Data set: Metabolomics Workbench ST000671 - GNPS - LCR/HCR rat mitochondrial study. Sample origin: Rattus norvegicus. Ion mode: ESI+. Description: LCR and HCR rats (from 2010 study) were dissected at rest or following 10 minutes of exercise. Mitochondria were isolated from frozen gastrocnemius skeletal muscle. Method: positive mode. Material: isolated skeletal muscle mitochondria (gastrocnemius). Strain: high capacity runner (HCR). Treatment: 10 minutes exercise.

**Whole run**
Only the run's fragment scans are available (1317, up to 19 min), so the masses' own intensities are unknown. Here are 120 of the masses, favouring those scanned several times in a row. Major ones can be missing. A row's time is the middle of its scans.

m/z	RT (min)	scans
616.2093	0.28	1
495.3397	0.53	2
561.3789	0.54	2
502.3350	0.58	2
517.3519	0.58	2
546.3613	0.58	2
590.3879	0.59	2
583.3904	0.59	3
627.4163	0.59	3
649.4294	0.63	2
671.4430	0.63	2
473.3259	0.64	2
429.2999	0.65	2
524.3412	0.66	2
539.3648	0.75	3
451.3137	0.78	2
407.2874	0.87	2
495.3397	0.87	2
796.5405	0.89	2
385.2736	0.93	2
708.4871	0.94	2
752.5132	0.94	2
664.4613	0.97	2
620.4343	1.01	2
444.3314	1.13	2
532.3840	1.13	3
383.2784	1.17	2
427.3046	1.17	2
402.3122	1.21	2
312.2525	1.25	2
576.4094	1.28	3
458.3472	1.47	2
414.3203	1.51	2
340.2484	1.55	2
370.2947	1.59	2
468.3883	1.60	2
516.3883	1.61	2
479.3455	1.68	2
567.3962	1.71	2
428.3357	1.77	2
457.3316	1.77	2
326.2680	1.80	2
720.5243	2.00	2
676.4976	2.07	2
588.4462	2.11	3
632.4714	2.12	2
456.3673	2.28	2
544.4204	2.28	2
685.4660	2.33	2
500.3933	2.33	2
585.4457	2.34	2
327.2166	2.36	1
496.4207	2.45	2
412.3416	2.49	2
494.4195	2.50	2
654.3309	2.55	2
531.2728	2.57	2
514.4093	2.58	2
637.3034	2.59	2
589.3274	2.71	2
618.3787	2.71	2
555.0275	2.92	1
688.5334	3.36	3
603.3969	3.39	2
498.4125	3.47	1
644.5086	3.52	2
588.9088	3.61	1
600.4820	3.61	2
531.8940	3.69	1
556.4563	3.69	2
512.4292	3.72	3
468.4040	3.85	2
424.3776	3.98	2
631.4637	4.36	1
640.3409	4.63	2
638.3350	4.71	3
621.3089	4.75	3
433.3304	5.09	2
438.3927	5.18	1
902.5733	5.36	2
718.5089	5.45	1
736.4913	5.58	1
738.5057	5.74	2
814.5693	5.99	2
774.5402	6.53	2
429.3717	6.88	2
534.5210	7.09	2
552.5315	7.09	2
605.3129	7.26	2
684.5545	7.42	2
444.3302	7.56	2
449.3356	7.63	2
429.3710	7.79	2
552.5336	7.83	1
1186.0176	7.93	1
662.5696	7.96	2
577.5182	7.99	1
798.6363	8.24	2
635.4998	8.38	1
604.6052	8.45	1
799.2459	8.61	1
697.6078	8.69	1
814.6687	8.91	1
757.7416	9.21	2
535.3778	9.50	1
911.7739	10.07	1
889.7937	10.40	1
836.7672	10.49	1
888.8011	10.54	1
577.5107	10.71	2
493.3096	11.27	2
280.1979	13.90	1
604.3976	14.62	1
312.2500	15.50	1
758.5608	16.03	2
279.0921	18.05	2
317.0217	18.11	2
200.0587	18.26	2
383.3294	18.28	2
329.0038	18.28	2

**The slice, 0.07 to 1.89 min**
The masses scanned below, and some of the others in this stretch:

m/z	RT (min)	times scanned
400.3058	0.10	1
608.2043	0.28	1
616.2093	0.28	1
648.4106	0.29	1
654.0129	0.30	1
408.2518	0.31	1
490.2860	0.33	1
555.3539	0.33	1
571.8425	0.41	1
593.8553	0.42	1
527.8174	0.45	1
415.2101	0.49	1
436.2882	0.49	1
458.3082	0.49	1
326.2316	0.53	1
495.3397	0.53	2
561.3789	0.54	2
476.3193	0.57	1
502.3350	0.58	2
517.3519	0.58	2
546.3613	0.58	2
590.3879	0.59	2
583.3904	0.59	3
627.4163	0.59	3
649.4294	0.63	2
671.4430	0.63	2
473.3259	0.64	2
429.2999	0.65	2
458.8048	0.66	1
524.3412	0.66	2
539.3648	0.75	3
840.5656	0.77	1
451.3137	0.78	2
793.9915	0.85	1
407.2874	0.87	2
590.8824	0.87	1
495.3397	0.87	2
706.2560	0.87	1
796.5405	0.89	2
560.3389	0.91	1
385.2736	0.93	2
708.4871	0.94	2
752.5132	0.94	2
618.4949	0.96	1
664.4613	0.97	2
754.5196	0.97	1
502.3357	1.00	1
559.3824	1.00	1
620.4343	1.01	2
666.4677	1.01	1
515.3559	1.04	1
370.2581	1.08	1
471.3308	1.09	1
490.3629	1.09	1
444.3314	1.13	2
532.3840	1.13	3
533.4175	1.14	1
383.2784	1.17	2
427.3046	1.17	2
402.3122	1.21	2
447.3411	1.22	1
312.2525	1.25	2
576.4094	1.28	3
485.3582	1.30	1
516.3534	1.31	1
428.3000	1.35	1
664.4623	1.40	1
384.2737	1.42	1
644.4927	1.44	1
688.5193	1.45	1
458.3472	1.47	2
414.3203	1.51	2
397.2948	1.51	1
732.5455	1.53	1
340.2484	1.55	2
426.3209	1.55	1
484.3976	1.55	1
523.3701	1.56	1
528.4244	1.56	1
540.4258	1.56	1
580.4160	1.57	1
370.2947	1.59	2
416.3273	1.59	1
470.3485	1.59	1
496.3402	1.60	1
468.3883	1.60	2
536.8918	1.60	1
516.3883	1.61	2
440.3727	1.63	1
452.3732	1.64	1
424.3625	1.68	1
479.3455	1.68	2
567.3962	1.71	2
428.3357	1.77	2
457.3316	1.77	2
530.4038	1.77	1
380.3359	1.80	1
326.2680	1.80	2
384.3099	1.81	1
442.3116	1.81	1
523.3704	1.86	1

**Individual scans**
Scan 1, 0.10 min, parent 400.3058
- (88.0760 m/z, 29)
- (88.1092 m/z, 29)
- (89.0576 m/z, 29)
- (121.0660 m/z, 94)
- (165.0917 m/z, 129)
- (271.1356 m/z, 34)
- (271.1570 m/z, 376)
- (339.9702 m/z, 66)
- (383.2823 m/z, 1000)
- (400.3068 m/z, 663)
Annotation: No formula scored well. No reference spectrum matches.

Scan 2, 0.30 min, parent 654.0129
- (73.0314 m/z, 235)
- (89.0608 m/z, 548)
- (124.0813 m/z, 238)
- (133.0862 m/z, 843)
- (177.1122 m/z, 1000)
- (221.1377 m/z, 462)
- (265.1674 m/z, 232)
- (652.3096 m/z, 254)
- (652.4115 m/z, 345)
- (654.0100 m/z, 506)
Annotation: By mass alone: 89.0608 C4H9O2+. No formula scored well. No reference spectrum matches.

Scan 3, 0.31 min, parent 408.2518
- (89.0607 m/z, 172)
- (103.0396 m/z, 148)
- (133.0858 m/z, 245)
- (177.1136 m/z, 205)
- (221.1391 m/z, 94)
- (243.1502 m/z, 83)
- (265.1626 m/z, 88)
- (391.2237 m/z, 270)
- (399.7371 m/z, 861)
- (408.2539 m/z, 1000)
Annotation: By mass alone: 103.0396 C4H7O3+, 89.0607 C4H9O2+. No formula scored well. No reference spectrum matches.

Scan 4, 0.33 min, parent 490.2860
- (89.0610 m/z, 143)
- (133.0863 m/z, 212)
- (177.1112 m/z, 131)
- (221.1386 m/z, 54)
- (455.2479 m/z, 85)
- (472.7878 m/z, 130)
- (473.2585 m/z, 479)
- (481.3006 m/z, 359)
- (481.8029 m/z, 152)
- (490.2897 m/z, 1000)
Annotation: Losses from the precursor: NH3 to 473.2585, H2O + NH3 to 455.2479. By mass alone: 133.0863 C6H13O3+. No formula scored well. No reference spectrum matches.

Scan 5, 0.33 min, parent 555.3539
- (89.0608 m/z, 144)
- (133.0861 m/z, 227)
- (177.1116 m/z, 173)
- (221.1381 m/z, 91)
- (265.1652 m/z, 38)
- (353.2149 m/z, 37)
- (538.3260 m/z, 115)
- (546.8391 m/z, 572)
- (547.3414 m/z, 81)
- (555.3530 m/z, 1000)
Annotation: Losses from the precursor: NH3 to 538.3260. By mass alone: 89.0608 C4H9O2+. No formula scored well. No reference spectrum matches.

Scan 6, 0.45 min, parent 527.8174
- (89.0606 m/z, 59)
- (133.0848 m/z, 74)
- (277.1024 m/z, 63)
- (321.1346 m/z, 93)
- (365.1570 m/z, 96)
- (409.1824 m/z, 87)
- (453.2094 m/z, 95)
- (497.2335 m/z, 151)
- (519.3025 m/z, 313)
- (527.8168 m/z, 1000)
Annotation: By mass alone: 89.0606 C4H9O2+. No formula scored well. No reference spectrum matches.

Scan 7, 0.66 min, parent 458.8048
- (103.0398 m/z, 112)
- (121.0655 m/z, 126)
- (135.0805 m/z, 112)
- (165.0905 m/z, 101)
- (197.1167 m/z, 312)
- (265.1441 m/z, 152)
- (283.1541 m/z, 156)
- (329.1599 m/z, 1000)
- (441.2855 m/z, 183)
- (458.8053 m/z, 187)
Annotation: By mass alone: 121.0655 C8H9O+. No formula scored well. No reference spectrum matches.

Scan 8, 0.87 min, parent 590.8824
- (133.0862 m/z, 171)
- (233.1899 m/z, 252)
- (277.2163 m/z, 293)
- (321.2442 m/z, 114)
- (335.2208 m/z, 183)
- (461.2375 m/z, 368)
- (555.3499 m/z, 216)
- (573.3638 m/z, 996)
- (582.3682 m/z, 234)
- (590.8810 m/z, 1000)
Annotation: No formula scored well. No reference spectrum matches.

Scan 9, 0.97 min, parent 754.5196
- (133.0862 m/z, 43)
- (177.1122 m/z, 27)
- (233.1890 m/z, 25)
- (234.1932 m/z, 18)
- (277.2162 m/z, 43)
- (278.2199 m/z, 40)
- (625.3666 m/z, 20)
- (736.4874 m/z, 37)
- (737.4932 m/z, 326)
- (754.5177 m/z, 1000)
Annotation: Tentative composition C38H74NO13+. What was isolated is the M+2 isotope of that ion. (p = 0.80)

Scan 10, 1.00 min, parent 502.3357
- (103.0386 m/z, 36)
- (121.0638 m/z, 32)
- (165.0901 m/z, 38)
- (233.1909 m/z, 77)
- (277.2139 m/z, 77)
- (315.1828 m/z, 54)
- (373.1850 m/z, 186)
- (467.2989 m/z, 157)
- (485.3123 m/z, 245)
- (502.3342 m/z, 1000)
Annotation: Tentative composition C22H44N7O6+. The call may need more than this one scan. (p = 0.60).
Assigned peaks: m/z 103.0386 C4H7O3+ | m/z 121.0638 C8H9O+ | m/z 165.0901 C10H13O2+ | m/z 233.1909 C16H25O+ | m/z 373.1850 C14H25N6O6+ | m/z 467.2989 C22H39N6O5+ | m/z 502.3342 C22H44N7O6+ precursor

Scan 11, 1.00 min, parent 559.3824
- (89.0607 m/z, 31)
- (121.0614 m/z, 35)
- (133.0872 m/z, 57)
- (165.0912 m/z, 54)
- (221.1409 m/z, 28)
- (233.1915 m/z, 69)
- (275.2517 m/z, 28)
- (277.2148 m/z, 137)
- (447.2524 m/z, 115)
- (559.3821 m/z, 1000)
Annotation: Composition C30H55O9+; not identified further. Another ion of the same compound would help confirm this.

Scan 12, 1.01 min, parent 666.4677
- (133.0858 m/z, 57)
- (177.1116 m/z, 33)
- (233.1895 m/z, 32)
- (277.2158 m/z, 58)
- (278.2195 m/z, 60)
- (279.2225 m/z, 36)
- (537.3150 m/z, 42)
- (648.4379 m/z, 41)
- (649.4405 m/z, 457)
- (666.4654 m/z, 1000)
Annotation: Losses from the precursor: NH3 to 649.4405. No formula scored well. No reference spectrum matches.

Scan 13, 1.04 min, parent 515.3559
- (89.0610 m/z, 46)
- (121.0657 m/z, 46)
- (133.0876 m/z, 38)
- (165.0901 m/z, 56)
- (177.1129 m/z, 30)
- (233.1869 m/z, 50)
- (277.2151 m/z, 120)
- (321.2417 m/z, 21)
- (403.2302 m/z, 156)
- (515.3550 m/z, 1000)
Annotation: Tentatively CC(C)(C)CC(C)(C)c1ccc(OCCOCCOCCOCCOCCOCCOCCO)cc1 (C28H50O8, [M+H]+). (p = 0.59). Likely class: Benzene and substituted derivatives.
Structure candidates for C28H50O8 [M+H]+, most likely first: 0.59 CC(C)(C)CC(C)(C)c1ccc(OCCOCCOCCOCCOCCOCCOCCO)cc1 | 0.41 not listed
Assigned peaks: m/z 121.0657 C8H9O+ | m/z 165.0901 C10H13O2+ | m/z 277.2151 C18H29O2+ | m/z 321.2417 C20H33O3+ | m/z 403.2302 C20H35O8+ | m/z 515.3550 C28H51O8+ precursor

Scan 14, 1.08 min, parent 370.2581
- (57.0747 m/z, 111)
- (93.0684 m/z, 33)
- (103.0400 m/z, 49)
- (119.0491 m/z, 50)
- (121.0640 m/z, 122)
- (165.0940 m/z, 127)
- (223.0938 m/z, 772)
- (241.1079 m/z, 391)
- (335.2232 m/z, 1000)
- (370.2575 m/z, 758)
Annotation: Tentative composition C20H36NO5+. (p = 0.73).
Assigned peaks: m/z 103.0400 C4H7O3+ | m/z 119.0491 C8H7O+ | m/z 121.0640 C8H9O+ | m/z 241.1079 C12H17O5+ | m/z 335.2232 C20H31O4+ | m/z 370.2575 C20H36NO5+ precursor

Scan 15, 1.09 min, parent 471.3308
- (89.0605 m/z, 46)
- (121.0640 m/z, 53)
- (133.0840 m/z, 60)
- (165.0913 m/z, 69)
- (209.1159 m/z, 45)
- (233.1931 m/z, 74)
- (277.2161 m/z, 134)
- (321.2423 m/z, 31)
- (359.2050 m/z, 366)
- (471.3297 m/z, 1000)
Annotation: Tentatively CC(C)(C)CC(C)(C)c1ccc(OCCOCCOCCOCCOCCOCCO)cc1 (C26H46O7, [M+H]+). (p = 0.69). Likely class: Benzene and substituted derivatives.
Structure candidates for C26H46O7 [M+H]+, most likely first: 0.69 CC(C)(C)CC(C)(C)c1ccc(OCCOCCOCCOCCOCCOCCO)cc1 | 0.31 not listed
Assigned peaks: m/z 121.0640 C8H9O+ | m/z 165.0913 C10H13O2+ | m/z 209.1159 C12H17O3+ | m/z 277.2161 C18H29O2+ | m/z 321.2423 C20H33O3+ | m/z 359.2050 C18H31O7+ | m/z 471.3297 C26H47O7+ precursor

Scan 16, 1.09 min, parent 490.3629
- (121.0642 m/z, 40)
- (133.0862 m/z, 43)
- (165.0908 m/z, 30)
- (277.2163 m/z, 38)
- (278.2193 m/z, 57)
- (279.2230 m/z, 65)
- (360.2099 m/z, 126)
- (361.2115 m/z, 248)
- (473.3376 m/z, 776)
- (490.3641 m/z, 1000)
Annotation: Tentative composition C26H50NO7+. What was isolated is the M+2 isotope of that ion. (p = 0.81)

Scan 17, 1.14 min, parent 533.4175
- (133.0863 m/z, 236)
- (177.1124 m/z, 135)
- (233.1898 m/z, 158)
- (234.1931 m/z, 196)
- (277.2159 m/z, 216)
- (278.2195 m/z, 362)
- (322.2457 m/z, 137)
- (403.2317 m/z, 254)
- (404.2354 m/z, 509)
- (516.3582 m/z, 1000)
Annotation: By mass alone: 133.0863 C6H13O3+. No formula scored well. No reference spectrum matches.

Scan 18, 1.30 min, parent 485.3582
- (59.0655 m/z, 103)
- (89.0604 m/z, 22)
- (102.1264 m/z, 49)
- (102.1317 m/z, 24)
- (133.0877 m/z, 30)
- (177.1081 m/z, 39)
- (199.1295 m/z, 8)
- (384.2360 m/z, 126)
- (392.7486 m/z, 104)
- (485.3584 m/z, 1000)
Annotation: By mass alone: 102.1264 C6H16N+, 89.0604 C4H9O2+. No formula scored well. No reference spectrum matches.

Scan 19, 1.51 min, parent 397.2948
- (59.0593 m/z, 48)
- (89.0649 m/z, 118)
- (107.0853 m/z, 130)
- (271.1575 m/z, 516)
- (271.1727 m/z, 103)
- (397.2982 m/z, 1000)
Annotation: By mass alone: 107.0853 C8H11+, 59.0593 C2H7N2+. No formula scored well. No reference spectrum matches.

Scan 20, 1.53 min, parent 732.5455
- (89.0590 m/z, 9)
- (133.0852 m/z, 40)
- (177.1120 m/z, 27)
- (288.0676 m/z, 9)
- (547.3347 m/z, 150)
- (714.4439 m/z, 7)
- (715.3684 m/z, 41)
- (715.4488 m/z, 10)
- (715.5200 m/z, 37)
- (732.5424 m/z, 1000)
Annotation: Likely formula C36H74O13 ([M+NH4]+, ion C36H78NO13+). (p = 0.84). Likely class: Organooxygen compounds.
Structure candidates for C36H74O13 [M+NH4]+, most likely first: 0.35 CCCCCCCCCCCCOCCOCCOCCOCCOCCOCCOCCOCCOCCOCCOCCOCCO | 0.04 CCCCCCCCCCC(C)OCCOCCOCCOCCOCCOCCOCCOCCOCCOCCOCCOCCO (in silico) | 0.61 not listed
Assigned peaks: m/z 89.0590 C4H9O2+ | m/z 133.0852 C6H13O3+ | m/z 177.1120 C8H17O4+ | m/z 547.3347 C24H51O13+ | m/z 715.5200 C36H75O13+ | m/z 732.5424 C36H78NO13+ precursor

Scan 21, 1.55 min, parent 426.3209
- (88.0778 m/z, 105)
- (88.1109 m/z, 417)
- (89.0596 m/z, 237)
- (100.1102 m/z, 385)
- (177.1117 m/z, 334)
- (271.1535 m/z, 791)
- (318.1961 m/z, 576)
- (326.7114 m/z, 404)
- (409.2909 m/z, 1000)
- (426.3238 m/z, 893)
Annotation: Tentative composition C24H44NO5+. The call may need more than this one scan.

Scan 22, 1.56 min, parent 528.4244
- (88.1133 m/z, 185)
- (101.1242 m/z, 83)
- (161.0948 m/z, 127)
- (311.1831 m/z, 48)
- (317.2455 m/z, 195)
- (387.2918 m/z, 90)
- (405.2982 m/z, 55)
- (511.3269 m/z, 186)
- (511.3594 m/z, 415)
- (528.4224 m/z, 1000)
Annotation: No formula scored well. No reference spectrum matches.

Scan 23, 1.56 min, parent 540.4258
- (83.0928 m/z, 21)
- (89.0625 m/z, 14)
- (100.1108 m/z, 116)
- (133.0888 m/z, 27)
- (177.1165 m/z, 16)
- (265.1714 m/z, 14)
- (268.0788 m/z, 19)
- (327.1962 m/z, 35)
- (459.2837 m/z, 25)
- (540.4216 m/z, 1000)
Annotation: Tentative composition C31H58NO6+. The call may need more than this one scan.

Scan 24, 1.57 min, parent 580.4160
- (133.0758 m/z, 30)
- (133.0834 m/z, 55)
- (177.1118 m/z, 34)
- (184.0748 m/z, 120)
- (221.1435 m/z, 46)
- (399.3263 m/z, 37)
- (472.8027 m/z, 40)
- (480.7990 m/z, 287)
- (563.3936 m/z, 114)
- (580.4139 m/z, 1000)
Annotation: Losses from the precursor: NH3 to 563.3936. By mass alone: 133.0758 C8H9N2+. No formula scored well. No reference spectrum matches.

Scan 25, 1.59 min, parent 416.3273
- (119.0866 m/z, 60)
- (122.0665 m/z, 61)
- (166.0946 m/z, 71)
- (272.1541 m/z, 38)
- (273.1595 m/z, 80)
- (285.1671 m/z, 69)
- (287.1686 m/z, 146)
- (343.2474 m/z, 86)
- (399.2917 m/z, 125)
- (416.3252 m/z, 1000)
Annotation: Tentative composition C23H44NO5+. What was isolated is the M+2 isotope of that ion.

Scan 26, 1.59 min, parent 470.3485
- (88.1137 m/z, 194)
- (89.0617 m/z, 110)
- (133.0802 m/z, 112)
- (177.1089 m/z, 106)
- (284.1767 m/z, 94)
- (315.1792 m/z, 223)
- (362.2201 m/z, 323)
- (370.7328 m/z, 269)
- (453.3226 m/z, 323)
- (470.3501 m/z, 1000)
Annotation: Losses from the precursor: NH3 to 453.3226. No formula scored well. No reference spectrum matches.

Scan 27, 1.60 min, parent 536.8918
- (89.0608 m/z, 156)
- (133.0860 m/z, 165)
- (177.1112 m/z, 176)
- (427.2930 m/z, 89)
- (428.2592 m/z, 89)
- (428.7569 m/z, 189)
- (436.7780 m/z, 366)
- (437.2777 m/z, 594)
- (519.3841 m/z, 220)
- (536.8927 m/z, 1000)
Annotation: By mass alone: 89.0608 C4H9O2+. No formula scored well. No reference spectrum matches.

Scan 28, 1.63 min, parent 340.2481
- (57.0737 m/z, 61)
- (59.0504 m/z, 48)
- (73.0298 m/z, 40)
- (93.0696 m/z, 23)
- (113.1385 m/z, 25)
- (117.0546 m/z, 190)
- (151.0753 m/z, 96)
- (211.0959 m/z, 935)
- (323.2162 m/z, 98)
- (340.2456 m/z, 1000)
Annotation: Tentative composition C19H34NO4+. (p = 0.74).
Assigned peaks: m/z 117.0546 C5H9O3+ | m/z 151.0753 C9H11O2+ | m/z 211.0959 C11H15O4+ | m/z 340.2456 C19H34NO4+ precursor

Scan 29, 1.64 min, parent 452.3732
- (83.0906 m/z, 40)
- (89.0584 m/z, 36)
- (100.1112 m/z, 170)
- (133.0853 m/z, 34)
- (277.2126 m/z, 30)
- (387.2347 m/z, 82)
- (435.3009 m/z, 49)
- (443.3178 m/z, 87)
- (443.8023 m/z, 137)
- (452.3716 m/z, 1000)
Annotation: By mass alone: 100.1112 C6H14N+, 89.0584 C4H9O2+. No formula scored well. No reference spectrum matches.

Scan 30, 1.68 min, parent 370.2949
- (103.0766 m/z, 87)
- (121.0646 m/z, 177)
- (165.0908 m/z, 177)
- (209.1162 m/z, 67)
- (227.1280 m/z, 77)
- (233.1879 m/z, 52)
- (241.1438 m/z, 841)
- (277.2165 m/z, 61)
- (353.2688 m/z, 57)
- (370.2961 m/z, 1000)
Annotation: [M+NH4]+ of C21H36O4, probably COCCOCCOCCOc1ccc(C(C)(C)CC(C)(C)C)cc1. (p = 0.75).
Structure candidates for C21H36O4 [M+NH4]+, most likely first: 0.75 COCCOCCOCCOc1ccc(C(C)(C)CC(C)(C)C)cc1 | 0.25 not listed
Assigned peaks: m/z 121.0646 C8H9O+ | m/z 165.0908 C10H13O2+ | m/z 227.1280 C12H19O4+ | m/z 241.1438 C13H21O4+ from *c1ccc(OCCOCCOCCOC)cc1 | m/z 277.2165 C18H29O2+ from *CCOCCOc1ccc(C(C)(C)CC(C)(C)C)cc1 | m/z 353.2688 C21H37O4+ | m/z 370.2961 C21H40NO4+ precursor

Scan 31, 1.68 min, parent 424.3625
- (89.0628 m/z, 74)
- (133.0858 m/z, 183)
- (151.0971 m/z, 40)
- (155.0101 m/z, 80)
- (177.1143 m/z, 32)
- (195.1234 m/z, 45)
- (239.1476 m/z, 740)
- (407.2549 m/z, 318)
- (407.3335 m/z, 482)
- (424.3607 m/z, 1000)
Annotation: [M+NH4]+ of C22H46O6; a weak lead is Laureth-5, CCCCCCCCCCCCOCCOCCOCCOCCOCCO or something close to it. (p = 0.57). Likely class: Organooxygen compounds.
Assigned peaks: m/z 151.0971 C6H15O4+ | m/z 195.1234 C8H19O5+ | m/z 239.1476 C10H23O6+ | m/z 407.3335 C22H47O6+ | m/z 424.3607 C22H50NO6+ precursor

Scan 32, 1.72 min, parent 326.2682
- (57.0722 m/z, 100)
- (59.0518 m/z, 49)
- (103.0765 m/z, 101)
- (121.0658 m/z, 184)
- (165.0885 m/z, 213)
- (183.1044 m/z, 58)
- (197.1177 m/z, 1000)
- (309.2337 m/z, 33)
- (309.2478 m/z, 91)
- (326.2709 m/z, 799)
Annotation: Ranked ion formulas (unconfirmed): C19H36NO3+, score 0.58. The first would be C19H35NO3 as [M+H]+. Under C19H36NO3+: fragments: 197.1177 C11H17O3+, 121.0658 C8H9O+. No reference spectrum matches.

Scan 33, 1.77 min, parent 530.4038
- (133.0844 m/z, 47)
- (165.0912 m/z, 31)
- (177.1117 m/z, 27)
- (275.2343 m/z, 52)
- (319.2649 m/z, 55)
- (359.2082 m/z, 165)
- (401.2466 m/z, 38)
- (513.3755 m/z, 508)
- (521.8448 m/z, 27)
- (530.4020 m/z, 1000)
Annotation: Tentative composition C29H56NO7+. The call may need more than this one scan. (p = 0.70).
Assigned peaks: m/z 165.0912 C10H13O2+ | m/z 359.2082 C18H31O7+ | m/z 513.3755 C29H53O7+ | m/z 530.4020 C29H56NO7+ precursor

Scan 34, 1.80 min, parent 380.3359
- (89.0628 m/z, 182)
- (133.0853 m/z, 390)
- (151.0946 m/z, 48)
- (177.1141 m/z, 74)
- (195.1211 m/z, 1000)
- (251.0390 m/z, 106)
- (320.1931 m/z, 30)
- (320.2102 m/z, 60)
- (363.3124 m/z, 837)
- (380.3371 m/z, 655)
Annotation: [M+NH4]+ of C20H42O5; probably 3,6,9,12-Tetraoxatetracosan-1-ol, CCCCCCCCCCCCOCCOCCOCCOCCO or a near isomer. (p = 0.79). Likely class: Organooxygen compounds.
Assigned peaks: m/z 195.1211 C8H19O5+ | m/z 363.3124 C20H43O5+ | m/z 380.3371 C20H46NO5+ precursor

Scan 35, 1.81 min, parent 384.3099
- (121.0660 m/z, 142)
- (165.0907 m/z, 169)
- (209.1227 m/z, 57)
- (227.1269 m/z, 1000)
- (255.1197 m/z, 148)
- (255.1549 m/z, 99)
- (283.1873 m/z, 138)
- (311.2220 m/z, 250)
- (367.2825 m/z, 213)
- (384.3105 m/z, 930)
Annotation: Likely formula C22H38O4 ([M+NH4]+, ion C22H42NO4+). (p = 0.81).
Assigned peaks: m/z 165.0907 C10H13O2+ | m/z 227.1269 C12H19O4+ | m/z 311.2220 C18H31O4+ | m/z 367.2825 C22H39O4+ | m/z 384.3105 C22H42NO4+ precursor

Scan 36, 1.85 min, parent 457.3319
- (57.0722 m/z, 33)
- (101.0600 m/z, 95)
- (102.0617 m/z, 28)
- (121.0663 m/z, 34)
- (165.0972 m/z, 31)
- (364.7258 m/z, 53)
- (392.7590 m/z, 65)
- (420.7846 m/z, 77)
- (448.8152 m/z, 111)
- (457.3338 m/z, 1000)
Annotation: No formula scored well. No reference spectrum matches.

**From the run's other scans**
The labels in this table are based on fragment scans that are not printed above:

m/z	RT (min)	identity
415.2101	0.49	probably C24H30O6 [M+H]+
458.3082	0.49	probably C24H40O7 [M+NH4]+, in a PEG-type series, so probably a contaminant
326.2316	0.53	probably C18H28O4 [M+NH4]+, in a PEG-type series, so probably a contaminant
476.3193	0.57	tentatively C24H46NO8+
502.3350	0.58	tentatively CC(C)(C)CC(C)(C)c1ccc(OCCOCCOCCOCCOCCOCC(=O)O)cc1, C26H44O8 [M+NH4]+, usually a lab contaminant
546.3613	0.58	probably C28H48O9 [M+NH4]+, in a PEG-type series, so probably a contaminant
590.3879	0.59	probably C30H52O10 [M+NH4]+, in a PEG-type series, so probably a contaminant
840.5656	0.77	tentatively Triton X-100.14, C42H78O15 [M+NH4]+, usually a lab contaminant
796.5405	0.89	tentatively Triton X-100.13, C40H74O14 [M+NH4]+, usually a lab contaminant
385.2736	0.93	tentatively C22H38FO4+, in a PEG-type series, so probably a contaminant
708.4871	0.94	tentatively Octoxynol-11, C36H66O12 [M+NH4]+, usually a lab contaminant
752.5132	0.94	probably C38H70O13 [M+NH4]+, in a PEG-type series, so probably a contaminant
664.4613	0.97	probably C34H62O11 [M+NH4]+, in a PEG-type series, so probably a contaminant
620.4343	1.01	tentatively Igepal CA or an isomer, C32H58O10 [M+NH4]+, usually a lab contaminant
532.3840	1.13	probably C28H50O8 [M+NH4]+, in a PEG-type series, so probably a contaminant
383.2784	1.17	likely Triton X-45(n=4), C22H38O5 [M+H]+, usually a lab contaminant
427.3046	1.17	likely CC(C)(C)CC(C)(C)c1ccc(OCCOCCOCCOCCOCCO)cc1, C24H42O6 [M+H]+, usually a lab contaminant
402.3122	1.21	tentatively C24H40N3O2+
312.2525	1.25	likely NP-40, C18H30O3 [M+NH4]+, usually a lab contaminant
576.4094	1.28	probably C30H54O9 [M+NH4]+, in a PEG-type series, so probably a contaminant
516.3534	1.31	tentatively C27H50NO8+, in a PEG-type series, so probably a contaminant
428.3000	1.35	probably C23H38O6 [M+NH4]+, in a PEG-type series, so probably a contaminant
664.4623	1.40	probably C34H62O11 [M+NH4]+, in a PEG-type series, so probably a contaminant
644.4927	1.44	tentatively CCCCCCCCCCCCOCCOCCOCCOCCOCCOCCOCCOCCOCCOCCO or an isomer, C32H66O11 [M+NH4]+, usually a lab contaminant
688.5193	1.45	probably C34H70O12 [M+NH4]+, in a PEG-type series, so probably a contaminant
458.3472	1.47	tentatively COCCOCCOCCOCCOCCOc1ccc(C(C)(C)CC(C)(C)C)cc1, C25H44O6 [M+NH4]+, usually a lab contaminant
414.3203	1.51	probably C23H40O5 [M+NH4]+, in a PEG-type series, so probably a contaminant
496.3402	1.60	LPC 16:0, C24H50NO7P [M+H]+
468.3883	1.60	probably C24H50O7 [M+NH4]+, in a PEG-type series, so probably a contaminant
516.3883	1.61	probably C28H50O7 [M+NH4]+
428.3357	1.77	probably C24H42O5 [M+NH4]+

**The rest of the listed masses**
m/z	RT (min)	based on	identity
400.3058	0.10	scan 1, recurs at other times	unknown (perhaps background, or a peak's tail)
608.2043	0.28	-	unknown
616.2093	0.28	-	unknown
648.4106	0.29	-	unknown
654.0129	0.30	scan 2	unknown
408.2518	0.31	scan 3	unknown
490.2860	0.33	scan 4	unknown
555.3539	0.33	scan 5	unknown
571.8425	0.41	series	probably an ethoxylated polymer, one of a series with steps of C2H4O
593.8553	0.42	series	probably an ethoxylated polymer, one of a series with steps of C2H4O
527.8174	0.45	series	probably an ethoxylated polymer, one of a series with steps of C2H4O
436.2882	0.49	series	probably an ethoxylated polymer, one of a series with steps of C2H4O
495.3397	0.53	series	probably an ethoxylated polymer, one of a series with steps of C2H4O
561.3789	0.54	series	probably an ethoxylated polymer, one of a series with steps of C2H4O
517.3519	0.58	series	probably an ethoxylated polymer, one of a series with steps of C2H4O
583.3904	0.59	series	probably an ethoxylated polymer, one of a series with steps of C2H4O
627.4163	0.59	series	probably an ethoxylated polymer, one of a series with steps of C2H4O
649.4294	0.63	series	probably an ethoxylated polymer, one of a series with steps of C2H4O
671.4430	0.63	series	probably an ethoxylated polymer, one of a series with steps of C2H4O
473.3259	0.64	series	probably an ethoxylated polymer, one of a series with steps of C2H4O
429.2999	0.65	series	probably an ethoxylated polymer, one of a series with steps of C2H4O
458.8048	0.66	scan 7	unknown
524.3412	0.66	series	probably an ethoxylated polymer, one of a series with steps of C2H4O
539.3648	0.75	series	probably an ethoxylated polymer, one of a series with steps of C2H4O
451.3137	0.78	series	probably an ethoxylated polymer, one of a series with steps of C2H4O
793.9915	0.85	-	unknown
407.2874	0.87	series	probably an ethoxylated polymer, one of a series with steps of C2H4O
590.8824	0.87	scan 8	unknown
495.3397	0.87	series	probably an ethoxylated polymer, one of a series with steps of C2H4O
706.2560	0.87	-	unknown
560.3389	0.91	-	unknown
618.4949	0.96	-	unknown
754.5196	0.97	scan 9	perhaps an isotope peak of C38H74NO13+
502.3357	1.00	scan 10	tentatively C22H44N7O6+
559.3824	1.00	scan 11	probably C30H55O9+, in a PEG-type series, so probably a contaminant
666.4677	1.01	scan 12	unknown
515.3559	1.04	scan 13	tentatively CC(C)(C)CC(C)(C)c1ccc(OCCOCCOCCOCCOCCOCCOCCO)cc1, C28H50O8 [M+H]+, usually a lab contaminant
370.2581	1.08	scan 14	tentatively C20H36NO5+, in a PEG-type series, so probably a contaminant
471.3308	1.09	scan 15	tentatively CC(C)(C)CC(C)(C)c1ccc(OCCOCCOCCOCCOCCOCCO)cc1, C26H46O7 [M+H]+, usually a lab contaminant
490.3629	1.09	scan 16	perhaps an isotope peak of C26H50NO7+
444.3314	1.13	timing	probably [M+NH4]+ of the molecule that gives 427.3046 (likely CC(C)(C)CC(C)(C)c1ccc(OCCOCCOCCOCCOCCO)cc1), usually a lab contaminant
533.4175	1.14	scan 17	unknown
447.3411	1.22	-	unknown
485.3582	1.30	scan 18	unknown
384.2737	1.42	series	probably an ethoxylated polymer, one of a series with steps of C2H4O
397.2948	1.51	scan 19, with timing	probably [M+H]+ of the molecule that gives 414.3203 (C23H40O5), in a PEG-type series, so probably a contaminant
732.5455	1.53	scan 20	probably C36H74O13 [M+NH4]+, in a PEG-type series, so probably a contaminant
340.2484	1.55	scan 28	tentatively C19H34NO4+, in a PEG-type series, so probably a contaminant
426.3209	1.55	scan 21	tentatively C24H44NO5+
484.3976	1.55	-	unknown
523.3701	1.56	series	probably an ethoxylated polymer, one of a series with steps of C2H4O
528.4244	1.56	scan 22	unknown
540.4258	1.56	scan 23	tentatively C31H58NO6+
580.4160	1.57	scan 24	unknown
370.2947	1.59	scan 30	likely COCCOCCOCCOc1ccc(C(C)(C)CC(C)(C)C)cc1, C21H36O4 [M+NH4]+, usually a lab contaminant
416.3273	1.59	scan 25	perhaps an isotope peak of C23H44NO5+
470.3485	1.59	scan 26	unknown
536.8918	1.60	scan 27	unknown
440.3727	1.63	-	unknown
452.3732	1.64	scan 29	unknown
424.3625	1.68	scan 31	tentatively Laureth-5 or an isomer, C22H46O6 [M+NH4]+, usually a lab contaminant
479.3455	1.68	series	probably an ethoxylated polymer, one of a series with steps of C2H4O
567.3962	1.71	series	probably an ethoxylated polymer, one of a series with steps of C2H4O
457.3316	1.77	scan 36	unknown
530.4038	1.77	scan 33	tentatively C29H56NO7+, in a PEG-type series, so probably a contaminant
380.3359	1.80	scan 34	likely 3,6,9,12-Tetraoxatetracosan-1-ol or an isomer, C20H42O5 [M+NH4]+, usually a lab contaminant
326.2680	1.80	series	probably an ethoxylated polymer, one of a series with steps of C2H4O
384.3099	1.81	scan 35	probably C22H38O4 [M+NH4]+
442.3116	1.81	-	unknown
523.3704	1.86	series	probably an ethoxylated polymer, one of a series with steps of C2H4O

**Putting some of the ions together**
- At 1.17 min, 2 masses probably come from one molecule, likely CC(C)(C)CC(C)(C)c1ccc(OCCOCCOCCOCCOCCO)cc1 (C24H42O6), usually a lab contaminant: 427.3046 [M+H]+ and 444.3314 [M+NH4]+.
- At 1.51 min, 2 masses probably come from one molecule, C23H40O5, in a PEG-type series, so probably a contaminant: 414.3203 [M+NH4]+ and 397.2948 [M+H]+.